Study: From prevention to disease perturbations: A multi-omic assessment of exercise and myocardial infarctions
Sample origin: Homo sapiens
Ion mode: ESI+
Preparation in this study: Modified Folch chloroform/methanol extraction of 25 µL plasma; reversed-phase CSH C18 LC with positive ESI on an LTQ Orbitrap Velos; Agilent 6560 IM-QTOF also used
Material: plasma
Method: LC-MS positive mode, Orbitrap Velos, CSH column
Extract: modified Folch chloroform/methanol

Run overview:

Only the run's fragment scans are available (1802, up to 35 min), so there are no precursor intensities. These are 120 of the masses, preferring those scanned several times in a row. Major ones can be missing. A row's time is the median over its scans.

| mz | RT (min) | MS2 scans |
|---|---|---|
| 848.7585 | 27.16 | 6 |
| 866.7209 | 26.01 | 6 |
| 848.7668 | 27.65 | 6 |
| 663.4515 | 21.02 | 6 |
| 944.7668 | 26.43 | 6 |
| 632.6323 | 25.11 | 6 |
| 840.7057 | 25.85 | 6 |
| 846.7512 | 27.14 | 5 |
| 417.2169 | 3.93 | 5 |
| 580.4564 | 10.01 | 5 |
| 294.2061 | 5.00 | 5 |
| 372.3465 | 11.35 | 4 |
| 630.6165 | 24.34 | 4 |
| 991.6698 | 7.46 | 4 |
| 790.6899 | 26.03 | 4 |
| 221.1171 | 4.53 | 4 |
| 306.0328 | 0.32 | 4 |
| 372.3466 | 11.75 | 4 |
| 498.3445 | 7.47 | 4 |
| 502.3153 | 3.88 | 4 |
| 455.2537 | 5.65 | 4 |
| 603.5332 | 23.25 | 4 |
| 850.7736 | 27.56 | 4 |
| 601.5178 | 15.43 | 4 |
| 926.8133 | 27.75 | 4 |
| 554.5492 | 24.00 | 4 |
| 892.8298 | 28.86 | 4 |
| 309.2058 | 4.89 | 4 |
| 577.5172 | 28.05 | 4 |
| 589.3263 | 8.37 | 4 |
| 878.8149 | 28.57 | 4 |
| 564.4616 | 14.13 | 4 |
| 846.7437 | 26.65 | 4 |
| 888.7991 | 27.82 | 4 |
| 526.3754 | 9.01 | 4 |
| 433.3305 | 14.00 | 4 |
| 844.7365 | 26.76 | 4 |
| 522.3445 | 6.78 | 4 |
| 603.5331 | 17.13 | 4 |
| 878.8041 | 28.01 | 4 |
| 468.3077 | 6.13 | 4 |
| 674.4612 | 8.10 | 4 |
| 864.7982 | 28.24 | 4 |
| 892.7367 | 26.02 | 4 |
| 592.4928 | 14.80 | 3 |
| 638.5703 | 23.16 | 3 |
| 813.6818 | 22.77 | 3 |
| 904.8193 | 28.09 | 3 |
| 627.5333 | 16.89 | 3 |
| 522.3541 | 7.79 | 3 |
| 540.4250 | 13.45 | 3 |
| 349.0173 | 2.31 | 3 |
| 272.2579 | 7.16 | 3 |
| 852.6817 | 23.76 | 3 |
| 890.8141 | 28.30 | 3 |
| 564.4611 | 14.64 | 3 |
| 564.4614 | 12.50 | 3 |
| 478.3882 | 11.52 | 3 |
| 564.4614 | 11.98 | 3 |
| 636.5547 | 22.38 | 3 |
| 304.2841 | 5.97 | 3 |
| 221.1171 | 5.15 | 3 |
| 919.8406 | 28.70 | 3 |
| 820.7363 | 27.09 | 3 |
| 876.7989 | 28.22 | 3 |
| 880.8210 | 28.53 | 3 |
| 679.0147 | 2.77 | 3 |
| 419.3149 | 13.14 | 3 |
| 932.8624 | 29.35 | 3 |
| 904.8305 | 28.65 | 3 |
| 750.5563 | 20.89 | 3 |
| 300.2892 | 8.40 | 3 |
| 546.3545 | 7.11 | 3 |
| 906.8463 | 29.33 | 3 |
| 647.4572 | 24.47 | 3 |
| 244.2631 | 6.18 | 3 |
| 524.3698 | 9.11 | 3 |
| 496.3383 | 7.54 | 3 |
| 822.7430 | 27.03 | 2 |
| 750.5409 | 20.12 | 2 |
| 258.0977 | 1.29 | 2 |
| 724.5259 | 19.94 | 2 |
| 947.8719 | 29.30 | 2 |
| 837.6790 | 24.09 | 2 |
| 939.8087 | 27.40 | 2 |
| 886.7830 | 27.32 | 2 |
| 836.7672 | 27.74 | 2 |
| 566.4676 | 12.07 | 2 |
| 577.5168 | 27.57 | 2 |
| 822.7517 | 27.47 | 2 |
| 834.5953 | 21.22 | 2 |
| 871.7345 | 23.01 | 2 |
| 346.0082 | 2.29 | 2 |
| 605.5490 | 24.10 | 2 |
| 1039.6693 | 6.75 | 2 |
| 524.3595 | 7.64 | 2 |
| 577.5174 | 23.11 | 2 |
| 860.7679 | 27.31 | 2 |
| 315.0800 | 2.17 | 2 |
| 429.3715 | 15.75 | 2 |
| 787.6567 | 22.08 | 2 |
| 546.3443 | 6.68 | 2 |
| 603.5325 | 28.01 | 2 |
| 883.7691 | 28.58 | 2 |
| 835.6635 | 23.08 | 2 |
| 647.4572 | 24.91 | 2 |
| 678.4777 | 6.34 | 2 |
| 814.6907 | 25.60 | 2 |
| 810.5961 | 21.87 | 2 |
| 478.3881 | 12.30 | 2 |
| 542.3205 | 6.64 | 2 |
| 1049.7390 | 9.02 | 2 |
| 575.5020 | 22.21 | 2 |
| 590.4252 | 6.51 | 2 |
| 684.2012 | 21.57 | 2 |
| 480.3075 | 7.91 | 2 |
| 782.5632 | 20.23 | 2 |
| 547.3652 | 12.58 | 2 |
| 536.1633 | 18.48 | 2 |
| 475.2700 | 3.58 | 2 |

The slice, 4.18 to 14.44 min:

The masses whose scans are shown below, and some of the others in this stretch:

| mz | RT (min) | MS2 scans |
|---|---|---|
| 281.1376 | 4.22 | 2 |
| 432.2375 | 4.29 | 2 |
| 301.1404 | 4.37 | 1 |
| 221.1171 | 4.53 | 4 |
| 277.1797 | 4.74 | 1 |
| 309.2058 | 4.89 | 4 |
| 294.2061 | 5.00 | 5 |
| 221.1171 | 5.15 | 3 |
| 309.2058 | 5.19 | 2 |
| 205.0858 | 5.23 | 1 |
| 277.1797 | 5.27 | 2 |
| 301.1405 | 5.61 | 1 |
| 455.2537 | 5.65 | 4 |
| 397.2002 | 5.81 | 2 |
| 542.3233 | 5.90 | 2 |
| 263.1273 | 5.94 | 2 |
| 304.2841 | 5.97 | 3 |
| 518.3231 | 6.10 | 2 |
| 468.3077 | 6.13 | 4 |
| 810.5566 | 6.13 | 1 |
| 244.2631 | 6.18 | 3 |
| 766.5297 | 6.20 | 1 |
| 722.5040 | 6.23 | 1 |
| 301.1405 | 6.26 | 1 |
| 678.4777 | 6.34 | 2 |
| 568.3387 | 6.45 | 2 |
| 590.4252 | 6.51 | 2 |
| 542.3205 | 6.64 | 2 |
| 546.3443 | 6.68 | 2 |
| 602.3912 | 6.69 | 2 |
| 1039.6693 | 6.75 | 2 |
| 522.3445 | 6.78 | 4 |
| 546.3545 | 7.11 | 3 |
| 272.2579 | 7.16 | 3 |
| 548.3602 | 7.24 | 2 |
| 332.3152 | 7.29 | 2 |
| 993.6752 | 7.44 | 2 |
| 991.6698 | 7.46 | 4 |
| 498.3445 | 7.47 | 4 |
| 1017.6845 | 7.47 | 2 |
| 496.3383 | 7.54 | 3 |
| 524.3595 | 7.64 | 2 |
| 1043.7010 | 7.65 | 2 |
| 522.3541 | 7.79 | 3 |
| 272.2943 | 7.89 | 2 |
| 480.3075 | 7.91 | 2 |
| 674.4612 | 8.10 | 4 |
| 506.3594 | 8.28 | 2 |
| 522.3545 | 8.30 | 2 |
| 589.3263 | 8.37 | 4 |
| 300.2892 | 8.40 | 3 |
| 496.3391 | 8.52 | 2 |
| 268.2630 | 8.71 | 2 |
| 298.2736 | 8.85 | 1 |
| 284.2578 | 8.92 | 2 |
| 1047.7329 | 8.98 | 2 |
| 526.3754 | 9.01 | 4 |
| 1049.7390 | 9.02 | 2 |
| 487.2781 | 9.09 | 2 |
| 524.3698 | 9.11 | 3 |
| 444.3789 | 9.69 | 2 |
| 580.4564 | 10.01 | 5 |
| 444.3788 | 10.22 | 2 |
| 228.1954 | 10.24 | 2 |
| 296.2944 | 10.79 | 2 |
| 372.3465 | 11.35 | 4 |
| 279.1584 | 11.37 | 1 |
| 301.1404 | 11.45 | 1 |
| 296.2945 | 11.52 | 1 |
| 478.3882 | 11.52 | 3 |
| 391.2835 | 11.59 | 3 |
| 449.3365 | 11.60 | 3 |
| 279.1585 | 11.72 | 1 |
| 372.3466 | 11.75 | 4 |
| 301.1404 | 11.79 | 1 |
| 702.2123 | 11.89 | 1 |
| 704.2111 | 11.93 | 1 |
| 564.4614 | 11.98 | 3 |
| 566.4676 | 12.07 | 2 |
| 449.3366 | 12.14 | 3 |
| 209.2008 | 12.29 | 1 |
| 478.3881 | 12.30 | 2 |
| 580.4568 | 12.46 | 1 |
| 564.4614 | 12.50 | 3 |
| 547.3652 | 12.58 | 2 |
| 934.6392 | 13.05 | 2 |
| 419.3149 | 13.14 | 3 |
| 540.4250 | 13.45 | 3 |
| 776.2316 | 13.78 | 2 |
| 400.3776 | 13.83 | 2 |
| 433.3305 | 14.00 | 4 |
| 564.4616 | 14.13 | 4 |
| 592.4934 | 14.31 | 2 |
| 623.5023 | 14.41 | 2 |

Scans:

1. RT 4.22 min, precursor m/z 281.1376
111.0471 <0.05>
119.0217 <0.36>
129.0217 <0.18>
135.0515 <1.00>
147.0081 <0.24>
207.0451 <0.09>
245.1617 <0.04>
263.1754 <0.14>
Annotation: Composition C15H21O5+; not identified further. This scan alone may not settle the call. Much of the strong signal is not assigned to this ion.

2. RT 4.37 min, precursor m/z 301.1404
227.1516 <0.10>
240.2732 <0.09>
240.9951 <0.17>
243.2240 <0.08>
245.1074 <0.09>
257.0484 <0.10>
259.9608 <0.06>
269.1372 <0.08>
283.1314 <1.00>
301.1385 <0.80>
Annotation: Tentative composition C16H22NaO4+. Confidence 0.79.
Fragment ions: 301.1385 precursor; 283.1314 C16H20NaO3+ (loss of H2O)

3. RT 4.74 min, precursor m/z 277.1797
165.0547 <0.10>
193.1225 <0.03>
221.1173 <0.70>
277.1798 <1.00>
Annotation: C17H25O3+; most likely C17H24O3 as [M+H]+. No structure assigned. Confidence 0.82.
Fragment ions: 277.1798 precursor; 221.1173 C13H17O3+ (loss of C4H8); 193.1225 C12H17O2+ (loss of C5H8O); 165.0547 C9H9O3+ (loss of C8H16)

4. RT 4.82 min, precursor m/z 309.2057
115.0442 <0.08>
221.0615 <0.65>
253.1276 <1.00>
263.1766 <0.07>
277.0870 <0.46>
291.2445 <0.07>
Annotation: Composition C18H29O4+; not identified further. This scan alone may not settle the call. Much of the strong signal is not assigned to this ion.

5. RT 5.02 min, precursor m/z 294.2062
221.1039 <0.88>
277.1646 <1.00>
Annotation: Composition C17H28NO3+; not identified further. This scan alone may not settle the call.

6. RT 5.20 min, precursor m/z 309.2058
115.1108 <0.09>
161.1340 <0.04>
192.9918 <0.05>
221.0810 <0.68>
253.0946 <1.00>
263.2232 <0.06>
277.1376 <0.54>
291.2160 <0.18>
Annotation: Composition C18H29O4+; not identified further. This scan alone may not settle the call. Much of the strong signal is not assigned to this ion.

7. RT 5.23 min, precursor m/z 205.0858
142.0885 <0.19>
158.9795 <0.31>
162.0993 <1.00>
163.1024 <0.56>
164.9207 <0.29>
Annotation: Tentative composition C12H13O3+. This scan alone may not settle the call.

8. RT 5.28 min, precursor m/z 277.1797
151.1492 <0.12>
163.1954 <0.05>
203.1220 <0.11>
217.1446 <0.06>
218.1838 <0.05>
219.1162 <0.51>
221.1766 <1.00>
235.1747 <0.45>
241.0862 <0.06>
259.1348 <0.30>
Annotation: Composition C17H25O3+; not identified further. This scan alone may not settle the call. Much of the strong signal is not assigned to this ion.

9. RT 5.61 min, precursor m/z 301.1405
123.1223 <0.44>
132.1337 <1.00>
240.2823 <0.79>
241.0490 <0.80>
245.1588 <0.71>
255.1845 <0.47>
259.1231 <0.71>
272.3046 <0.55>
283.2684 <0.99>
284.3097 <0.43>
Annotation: Tentative composition C16H22NaO4+. This scan alone may not settle the call.

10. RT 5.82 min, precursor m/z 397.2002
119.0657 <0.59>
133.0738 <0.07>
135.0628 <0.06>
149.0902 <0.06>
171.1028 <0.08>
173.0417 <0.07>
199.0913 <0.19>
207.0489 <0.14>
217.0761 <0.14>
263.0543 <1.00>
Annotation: Composition C24H29O5+; not identified further. This scan alone may not settle the call. Much of the strong signal is not assigned to this ion.

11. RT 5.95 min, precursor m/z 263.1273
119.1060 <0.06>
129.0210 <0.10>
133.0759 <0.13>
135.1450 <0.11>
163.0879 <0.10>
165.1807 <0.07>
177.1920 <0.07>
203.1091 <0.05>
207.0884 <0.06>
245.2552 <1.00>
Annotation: Composition C15H19O4+; not identified further. This scan alone may not settle the call. Much of the strong signal is not assigned to this ion.

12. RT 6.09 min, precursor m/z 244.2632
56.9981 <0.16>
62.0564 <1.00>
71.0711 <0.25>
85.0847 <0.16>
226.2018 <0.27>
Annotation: Tentative composition C15H34NO+. Much of the strong signal is not assigned to this ion.

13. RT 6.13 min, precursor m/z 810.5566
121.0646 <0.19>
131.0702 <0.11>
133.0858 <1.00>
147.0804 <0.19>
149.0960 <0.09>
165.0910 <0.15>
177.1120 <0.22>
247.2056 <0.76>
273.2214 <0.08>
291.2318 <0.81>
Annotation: Tentatively CCCCCCCCCc1ccc(OCCOCCOCCOCCOCCOCCOCCOCCOCCOCCOCCOCCOCCO)cc1 or a related isomer (C41H76O14, [M+NH4]+). Confidence 0.53. Class: Phenol ethers.
Chance of each structure for C41H76O14 [M+NH4]+: CCCCCCCCCc1ccc(OCCOCCOCCOCCOCCOCCOCCOCCOCCOCCOCCOCCOCCO)cc1: 38%; CCC(C)CCC(CC)c1ccc(OCCOCCOCCOCCOCCOCCOCCOCCOCCOCCOCCOCCOCCO)cc1: 6%; CCCCCCC(C)(C)c1ccc(OCCOCCOCCOCCOCCOCCOCCOCCOCCOCCOCCOCCOCCO)cc1: 5%; CCCCCC(C)(CC)c1ccc(OCCOCCOCCOCCOCCOCCOCCOCCOCCOCCOCCOCCOCCO)cc1: 4%; not listed: 47%
Fragment ions: 291.2318 C19H31O2+; 273.2214 C19H29O+; 247.2056 C17H27O+; 177.1120 C8H17O4+; 165.0910 C10H13O2+; 149.0960 C10H13O+; 147.0804 C10H11O+; 133.0858 C6H13O3+; 131.0702 C6H11O3+; 121.0646 C8H9O+

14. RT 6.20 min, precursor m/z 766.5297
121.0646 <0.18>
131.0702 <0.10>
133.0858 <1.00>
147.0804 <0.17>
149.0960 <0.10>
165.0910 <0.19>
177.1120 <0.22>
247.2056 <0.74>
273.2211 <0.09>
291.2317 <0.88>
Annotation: Tentatively CCCCCCCCCc1ccc(OCCOCCOCCOCCOCCOCCOCCOCCOCCOCCOCCOCCO)cc1 or a related isomer (C39H72O13, [M+NH4]+). Confidence 0.53. Class: Phenol ethers.
Chance of each structure for C39H72O13 [M+NH4]+: CCCCCCCCCc1ccc(OCCOCCOCCOCCOCCOCCOCCOCCOCCOCCOCCOCCO)cc1: 36%; CCC(C)CCC(CC)c1ccc(OCCOCCOCCOCCOCCOCCOCCOCCOCCOCCOCCOCCO)cc1: 4%; CCCCCCC(C)(C)c1ccc(OCCOCCOCCOCCOCCOCCOCCOCCOCCOCCOCCOCCO)cc1: 3%; not listed: 57%
Fragment ions: 291.2317 C19H31O2+; 273.2211 C19H29O+; 247.2056 C17H27O+; 177.1120 C8H17O4+; 165.0910 C10H13O2+; 149.0960 C10H13O+; 147.0804 C10H11O+; 133.0858 C6H13O3+; 131.0702 C6H11O3+; 121.0646 C8H9O+

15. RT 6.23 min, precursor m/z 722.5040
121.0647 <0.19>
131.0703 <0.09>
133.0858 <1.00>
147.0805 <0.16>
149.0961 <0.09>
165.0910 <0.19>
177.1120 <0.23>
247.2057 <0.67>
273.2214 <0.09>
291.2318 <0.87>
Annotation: Tentatively CCCCCCCCCc1ccc(OCCOCCOCCOCCOCCOCCOCCOCCOCCOCCOCCO)cc1 or a related isomer (C37H68O12, [M+NH4]+). Confidence 0.53.
Chance of each structure for C37H68O12 [M+NH4]+: CCCCCCCCCc1ccc(OCCOCCOCCOCCOCCOCCOCCOCCOCCOCCOCCO)cc1: 39%; CCCCCCC(C)(C)c1ccc(OCCOCCOCCOCCOCCOCCOCCOCCOCCOCCOCCO)cc1: 5%; CCC(C)CCC(CC)c1ccc(OCCOCCOCCOCCOCCOCCOCCOCCOCCOCCOCCO)cc1: 5%; CCCCCC(C)(CC)c1ccc(OCCOCCOCCOCCOCCOCCOCCOCCOCCOCCOCCO)cc1: 4%; not listed: 47%
Fragment ions: 291.2318 C19H31O2+; 273.2214 C19H29O+; 247.2057 C17H27O+; 177.1120 C8H17O4+; 165.0910 C10H13O2+; 149.0961 C10H13O+; 147.0805 C10H11O+; 133.0858 C6H13O3+; 131.0703 C6H11O3+; 121.0647 C8H9O+

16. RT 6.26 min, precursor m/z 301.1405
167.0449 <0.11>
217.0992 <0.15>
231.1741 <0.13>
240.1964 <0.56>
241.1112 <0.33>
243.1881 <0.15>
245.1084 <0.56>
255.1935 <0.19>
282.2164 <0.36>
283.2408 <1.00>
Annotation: Tentative composition C16H22NaO4+. This ion alone may not settle the call.

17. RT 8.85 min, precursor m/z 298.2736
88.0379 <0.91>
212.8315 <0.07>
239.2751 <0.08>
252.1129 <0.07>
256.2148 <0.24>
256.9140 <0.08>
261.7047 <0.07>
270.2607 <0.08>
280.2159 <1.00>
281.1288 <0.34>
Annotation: Tentative composition C18H36NO2+.

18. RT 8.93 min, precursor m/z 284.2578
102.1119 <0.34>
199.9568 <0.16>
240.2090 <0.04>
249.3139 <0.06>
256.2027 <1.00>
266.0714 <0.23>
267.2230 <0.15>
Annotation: Tentative composition C17H34NO2+. Much of the strong signal is not assigned to this ion.

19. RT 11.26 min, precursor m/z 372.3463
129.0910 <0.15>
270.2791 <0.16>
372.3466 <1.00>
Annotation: Composition C22H46NO3+; not identified further. This scan alone may not settle the call. Confidence 0.91.
Fragment ions: 372.3466 precursor; 270.2791 C17H36NO+ (loss of C5H10O2); 129.0910 C7H13O2+

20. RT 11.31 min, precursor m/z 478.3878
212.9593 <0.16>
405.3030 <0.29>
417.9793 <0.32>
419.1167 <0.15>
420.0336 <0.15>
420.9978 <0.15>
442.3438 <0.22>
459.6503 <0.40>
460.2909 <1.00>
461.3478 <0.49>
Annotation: Tentative composition C29H52NO4+. This scan alone may not settle the call. Much of the strong signal is not assigned to this ion.

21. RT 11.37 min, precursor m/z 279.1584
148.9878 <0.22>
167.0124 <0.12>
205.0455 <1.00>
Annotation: Composition C16H23O4+; not identified further. This scan alone may not settle the call. Much of the strong signal is not assigned to this ion.

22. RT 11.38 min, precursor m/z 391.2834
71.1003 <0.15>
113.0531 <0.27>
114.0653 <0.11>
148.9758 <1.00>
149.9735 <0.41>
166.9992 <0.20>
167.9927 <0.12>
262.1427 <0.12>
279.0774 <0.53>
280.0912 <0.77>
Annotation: Tentative composition C24H39O4+. This scan alone may not settle the call. Much of the strong signal is not assigned to this ion.

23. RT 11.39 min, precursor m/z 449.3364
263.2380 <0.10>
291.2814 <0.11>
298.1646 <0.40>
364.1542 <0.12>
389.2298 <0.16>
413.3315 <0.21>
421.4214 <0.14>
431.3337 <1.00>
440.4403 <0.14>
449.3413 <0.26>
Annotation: Tentative composition C26H45N2O4+. This scan alone may not settle the call. Much of the strong signal is not assigned to this ion.

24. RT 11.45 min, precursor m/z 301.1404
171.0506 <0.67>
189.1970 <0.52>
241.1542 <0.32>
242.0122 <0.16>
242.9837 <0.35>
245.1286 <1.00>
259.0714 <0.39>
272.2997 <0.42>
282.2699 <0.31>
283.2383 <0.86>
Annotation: Tentative composition C16H22NaO4+. This ion alone may not settle the call.

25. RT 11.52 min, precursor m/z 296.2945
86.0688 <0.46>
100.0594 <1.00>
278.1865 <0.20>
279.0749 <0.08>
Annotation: Tentative composition C19H38NO+. This scan alone may not settle the call.

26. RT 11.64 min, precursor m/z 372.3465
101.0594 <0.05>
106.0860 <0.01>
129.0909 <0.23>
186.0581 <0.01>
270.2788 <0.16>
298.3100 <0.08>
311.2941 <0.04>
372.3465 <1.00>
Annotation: Tentative composition C22H46NO3+. This scan alone may not settle the call. Confidence 0.75.
Fragment ions: 372.3465 precursor; 311.2941 C20H39O2+ (loss of C2H7NO); 298.3100 C19H40NO+ (loss of C3H6O2); 270.2788 C17H36NO+ (loss of C5H10O2); 129.0909 C7H13O2+; 106.0860 C4H12NO2+; 101.0594 C5H9O2+

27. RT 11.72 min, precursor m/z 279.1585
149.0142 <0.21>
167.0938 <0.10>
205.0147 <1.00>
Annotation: Tentative composition C16H23O4+. Much of the strong signal is not assigned to this ion.

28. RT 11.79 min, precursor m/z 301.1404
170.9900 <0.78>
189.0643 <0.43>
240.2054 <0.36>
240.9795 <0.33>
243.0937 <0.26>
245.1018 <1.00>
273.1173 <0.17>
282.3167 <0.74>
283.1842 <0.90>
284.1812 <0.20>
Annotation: Composition C16H22NaO4+; not identified further. This scan alone may not settle the call.

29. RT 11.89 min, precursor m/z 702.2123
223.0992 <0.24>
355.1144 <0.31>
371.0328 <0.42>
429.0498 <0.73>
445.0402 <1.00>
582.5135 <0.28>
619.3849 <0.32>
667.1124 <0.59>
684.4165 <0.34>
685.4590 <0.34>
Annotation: Reads as siloxane background ion. This scan alone may not settle the call. Confidence 0.93.

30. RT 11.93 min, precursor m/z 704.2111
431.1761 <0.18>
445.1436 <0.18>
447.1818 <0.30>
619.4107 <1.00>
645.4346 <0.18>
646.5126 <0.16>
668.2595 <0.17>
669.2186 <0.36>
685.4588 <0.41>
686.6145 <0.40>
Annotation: Reads as siloxane background ion. This scan alone may not settle the call. Confidence 0.93.

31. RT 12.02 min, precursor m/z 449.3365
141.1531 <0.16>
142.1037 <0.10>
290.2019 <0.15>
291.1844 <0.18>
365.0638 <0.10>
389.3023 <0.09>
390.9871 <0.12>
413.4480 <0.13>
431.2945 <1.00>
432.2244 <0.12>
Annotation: Tentative composition C26H45N2O4+. This scan alone may not settle the call. Much of the strong signal is not assigned to this ion.

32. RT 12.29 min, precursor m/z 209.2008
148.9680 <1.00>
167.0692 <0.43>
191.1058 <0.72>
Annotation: Reads as siloxane background ion. This scan alone may not settle the call. Confidence 0.93.

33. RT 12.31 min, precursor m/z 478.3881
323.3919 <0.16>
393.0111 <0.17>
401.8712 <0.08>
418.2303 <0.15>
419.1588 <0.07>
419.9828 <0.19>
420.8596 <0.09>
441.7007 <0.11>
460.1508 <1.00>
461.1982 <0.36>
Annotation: Tentative composition C29H52NO4+. Much of the strong signal is not assigned to this ion.

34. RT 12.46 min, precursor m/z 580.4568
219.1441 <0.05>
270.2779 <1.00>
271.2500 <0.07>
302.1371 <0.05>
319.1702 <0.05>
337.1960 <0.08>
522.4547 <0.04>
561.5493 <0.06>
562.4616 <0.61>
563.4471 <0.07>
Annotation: Tentative composition C34H62NO6+. This scan alone may not settle the call. Confidence 0.88.
Fragment ions: 270.2779 C17H36NO+

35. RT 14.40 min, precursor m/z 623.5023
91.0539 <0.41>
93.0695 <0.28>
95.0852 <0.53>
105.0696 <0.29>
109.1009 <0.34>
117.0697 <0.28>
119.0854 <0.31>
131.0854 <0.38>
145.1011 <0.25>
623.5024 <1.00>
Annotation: C41H67O4+; most likely C41H68O5 as [M+H-H2O]+. No structure assigned. Confidence 0.96. Class: Glycerolipids.
Fragment ions: 623.5024 precursor; 145.1011 C11H13+; 131.0854 C10H11+; 119.0854 C9H11+; 117.0697 C9H9+; 109.1009 C8H13+; 105.0696 C8H9+; 95.0852 C7H11+; 93.0695 C7H9+; 91.0539 C7H7+

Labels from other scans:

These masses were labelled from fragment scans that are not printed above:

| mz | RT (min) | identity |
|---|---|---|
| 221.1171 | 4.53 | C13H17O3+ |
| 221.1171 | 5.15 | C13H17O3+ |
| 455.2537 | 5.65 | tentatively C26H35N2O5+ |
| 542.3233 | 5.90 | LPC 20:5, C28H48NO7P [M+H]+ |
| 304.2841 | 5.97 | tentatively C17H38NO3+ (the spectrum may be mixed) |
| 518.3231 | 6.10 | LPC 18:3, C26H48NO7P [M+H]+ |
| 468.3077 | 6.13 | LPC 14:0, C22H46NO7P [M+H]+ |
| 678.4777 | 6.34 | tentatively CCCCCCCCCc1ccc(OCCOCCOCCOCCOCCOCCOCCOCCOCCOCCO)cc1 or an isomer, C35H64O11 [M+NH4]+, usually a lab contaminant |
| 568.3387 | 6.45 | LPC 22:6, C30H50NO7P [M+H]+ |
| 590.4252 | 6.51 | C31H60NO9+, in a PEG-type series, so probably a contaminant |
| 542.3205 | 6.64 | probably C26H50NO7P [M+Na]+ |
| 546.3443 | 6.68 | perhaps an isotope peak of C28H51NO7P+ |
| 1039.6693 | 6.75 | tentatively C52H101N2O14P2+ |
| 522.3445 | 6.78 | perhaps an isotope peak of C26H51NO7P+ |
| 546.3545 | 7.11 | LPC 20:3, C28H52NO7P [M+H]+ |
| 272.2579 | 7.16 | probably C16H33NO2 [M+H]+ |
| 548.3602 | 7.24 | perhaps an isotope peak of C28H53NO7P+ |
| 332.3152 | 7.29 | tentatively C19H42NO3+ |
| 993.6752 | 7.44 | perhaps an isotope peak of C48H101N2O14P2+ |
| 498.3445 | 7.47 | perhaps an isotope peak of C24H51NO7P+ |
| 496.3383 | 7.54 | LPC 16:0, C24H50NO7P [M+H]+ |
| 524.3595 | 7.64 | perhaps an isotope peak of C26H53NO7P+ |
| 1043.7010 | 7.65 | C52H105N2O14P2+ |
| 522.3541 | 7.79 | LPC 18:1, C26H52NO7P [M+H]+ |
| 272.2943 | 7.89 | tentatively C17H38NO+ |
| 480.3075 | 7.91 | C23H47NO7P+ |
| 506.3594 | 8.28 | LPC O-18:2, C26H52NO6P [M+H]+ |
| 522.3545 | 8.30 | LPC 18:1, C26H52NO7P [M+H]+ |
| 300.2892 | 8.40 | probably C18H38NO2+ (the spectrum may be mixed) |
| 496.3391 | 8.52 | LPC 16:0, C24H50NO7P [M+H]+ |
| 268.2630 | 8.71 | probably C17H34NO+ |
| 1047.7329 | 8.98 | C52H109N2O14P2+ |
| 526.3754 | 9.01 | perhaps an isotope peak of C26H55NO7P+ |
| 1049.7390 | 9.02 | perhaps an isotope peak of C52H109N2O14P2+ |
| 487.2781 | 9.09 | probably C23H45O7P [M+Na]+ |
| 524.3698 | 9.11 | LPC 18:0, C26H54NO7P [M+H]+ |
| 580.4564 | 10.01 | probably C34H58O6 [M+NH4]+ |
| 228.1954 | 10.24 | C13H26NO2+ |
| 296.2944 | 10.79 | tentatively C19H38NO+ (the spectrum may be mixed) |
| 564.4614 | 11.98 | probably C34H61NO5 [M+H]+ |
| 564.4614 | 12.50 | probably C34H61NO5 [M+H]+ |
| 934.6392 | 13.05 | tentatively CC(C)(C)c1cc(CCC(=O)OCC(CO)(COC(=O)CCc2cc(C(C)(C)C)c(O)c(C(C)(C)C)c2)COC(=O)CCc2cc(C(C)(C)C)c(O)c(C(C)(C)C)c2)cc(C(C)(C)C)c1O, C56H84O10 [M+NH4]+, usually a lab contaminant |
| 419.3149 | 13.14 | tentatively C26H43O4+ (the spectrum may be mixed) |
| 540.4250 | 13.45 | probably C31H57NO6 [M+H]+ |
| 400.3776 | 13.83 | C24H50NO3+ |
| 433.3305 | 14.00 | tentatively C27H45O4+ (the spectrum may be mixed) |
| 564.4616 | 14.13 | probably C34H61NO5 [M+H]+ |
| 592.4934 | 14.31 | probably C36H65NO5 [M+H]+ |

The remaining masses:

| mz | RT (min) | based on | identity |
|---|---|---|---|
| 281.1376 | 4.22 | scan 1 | probably C15H21O5+ (the spectrum may be mixed) |
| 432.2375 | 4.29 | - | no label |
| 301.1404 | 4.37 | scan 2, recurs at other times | tentatively C16H22NaO4+ (perhaps background, or a peak's tail) |
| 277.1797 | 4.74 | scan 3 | probably C17H24O3 [M+H]+ |
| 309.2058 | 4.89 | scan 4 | probably C18H29O4+ (the spectrum may be mixed) |
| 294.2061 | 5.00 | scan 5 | probably C17H28NO3+ |
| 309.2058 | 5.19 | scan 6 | probably C18H29O4+ (the spectrum may be mixed) |
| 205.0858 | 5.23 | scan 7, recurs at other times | tentatively C12H13O3+ (perhaps background, or a peak's tail) |
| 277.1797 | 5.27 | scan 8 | probably C17H25O3+ (the spectrum may be mixed) |
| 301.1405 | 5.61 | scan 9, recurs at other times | tentatively C16H22NaO4+ (perhaps background, or a peak's tail) |
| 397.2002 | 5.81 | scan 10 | probably C24H29O5+ (the spectrum may be mixed) |
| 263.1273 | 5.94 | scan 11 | probably C15H19O4+ (the spectrum may be mixed) |
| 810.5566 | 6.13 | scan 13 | tentatively CCCCCCCCCc1ccc(OCCOCCOCCOCCOCCOCCOCCOCCOCCOCCOCCOCCOCCO)cc1 or an isomer, C41H76O14 [M+NH4]+, usually a lab contaminant |
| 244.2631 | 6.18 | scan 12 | tentatively C15H34NO+ (the spectrum may be mixed) |
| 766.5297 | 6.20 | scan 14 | tentatively CCCCCCCCCc1ccc(OCCOCCOCCOCCOCCOCCOCCOCCOCCOCCOCCOCCO)cc1 or an isomer, C39H72O13 [M+NH4]+, usually a lab contaminant |
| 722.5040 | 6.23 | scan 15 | tentatively CCCCCCCCCc1ccc(OCCOCCOCCOCCOCCOCCOCCOCCOCCOCCOCCO)cc1 or an isomer, C37H68O12 [M+NH4]+, usually a lab contaminant |
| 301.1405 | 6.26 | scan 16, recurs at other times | tentatively C16H22NaO4+ (perhaps background, or a peak's tail) |
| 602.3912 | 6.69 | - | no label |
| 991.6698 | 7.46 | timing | probably [2M+H]+ of the molecule that gives 496.3383 (LPC 16:0) |
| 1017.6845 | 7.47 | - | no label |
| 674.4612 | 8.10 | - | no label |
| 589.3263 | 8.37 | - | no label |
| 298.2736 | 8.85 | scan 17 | tentatively C18H36NO2+ |
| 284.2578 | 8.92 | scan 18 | tentatively C17H34NO2+ (the spectrum may be mixed) |
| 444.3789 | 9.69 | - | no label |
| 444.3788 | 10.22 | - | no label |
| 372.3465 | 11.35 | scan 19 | probably C22H46NO3+ |
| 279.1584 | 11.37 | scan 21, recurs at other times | probably C16H23O4+ (the spectrum may be mixed) (perhaps background, or a peak's tail) |
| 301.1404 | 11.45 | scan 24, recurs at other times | tentatively C16H22NaO4+ (perhaps background, or a peak's tail) |
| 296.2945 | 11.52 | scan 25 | tentatively C19H38NO+ |
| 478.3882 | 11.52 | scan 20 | tentatively C29H52NO4+ (the spectrum may be mixed) |
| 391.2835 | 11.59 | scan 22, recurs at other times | tentatively C24H39O4+ (the spectrum may be mixed) (perhaps background, or a peak's tail) |
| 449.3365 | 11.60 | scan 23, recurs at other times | tentatively C26H45N2O4+ (the spectrum may be mixed) (perhaps background, or a peak's tail) |
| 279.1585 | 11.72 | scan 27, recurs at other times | tentatively C16H23O4+ (the spectrum may be mixed) (perhaps background, or a peak's tail) |
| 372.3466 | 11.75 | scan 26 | tentatively C22H46NO3+ |
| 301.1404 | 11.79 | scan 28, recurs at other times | probably C16H22NaO4+ (perhaps background, or a peak's tail) |
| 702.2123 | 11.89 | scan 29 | probably a siloxane background ion |
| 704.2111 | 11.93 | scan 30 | probably a siloxane background ion |
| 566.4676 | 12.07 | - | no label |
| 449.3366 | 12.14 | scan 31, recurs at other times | tentatively C26H45N2O4+ (the spectrum may be mixed) (perhaps background, or a peak's tail) |
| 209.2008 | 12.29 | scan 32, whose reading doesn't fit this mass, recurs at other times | no label (perhaps background, or a peak's tail) |
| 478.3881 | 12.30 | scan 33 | tentatively C29H52NO4+ (the spectrum may be mixed) |
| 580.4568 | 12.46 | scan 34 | tentatively C34H62NO6+ |
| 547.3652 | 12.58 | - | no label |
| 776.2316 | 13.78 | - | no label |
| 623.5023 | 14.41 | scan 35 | probably C41H68O5 [M+H-H2O]+ |

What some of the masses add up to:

- At 7.54 min, 2 masses probably come from one molecule, LPC 16:0 (C24H50NO7P): 496.3383 [M+H]+ and 991.6698 [2M+H]+.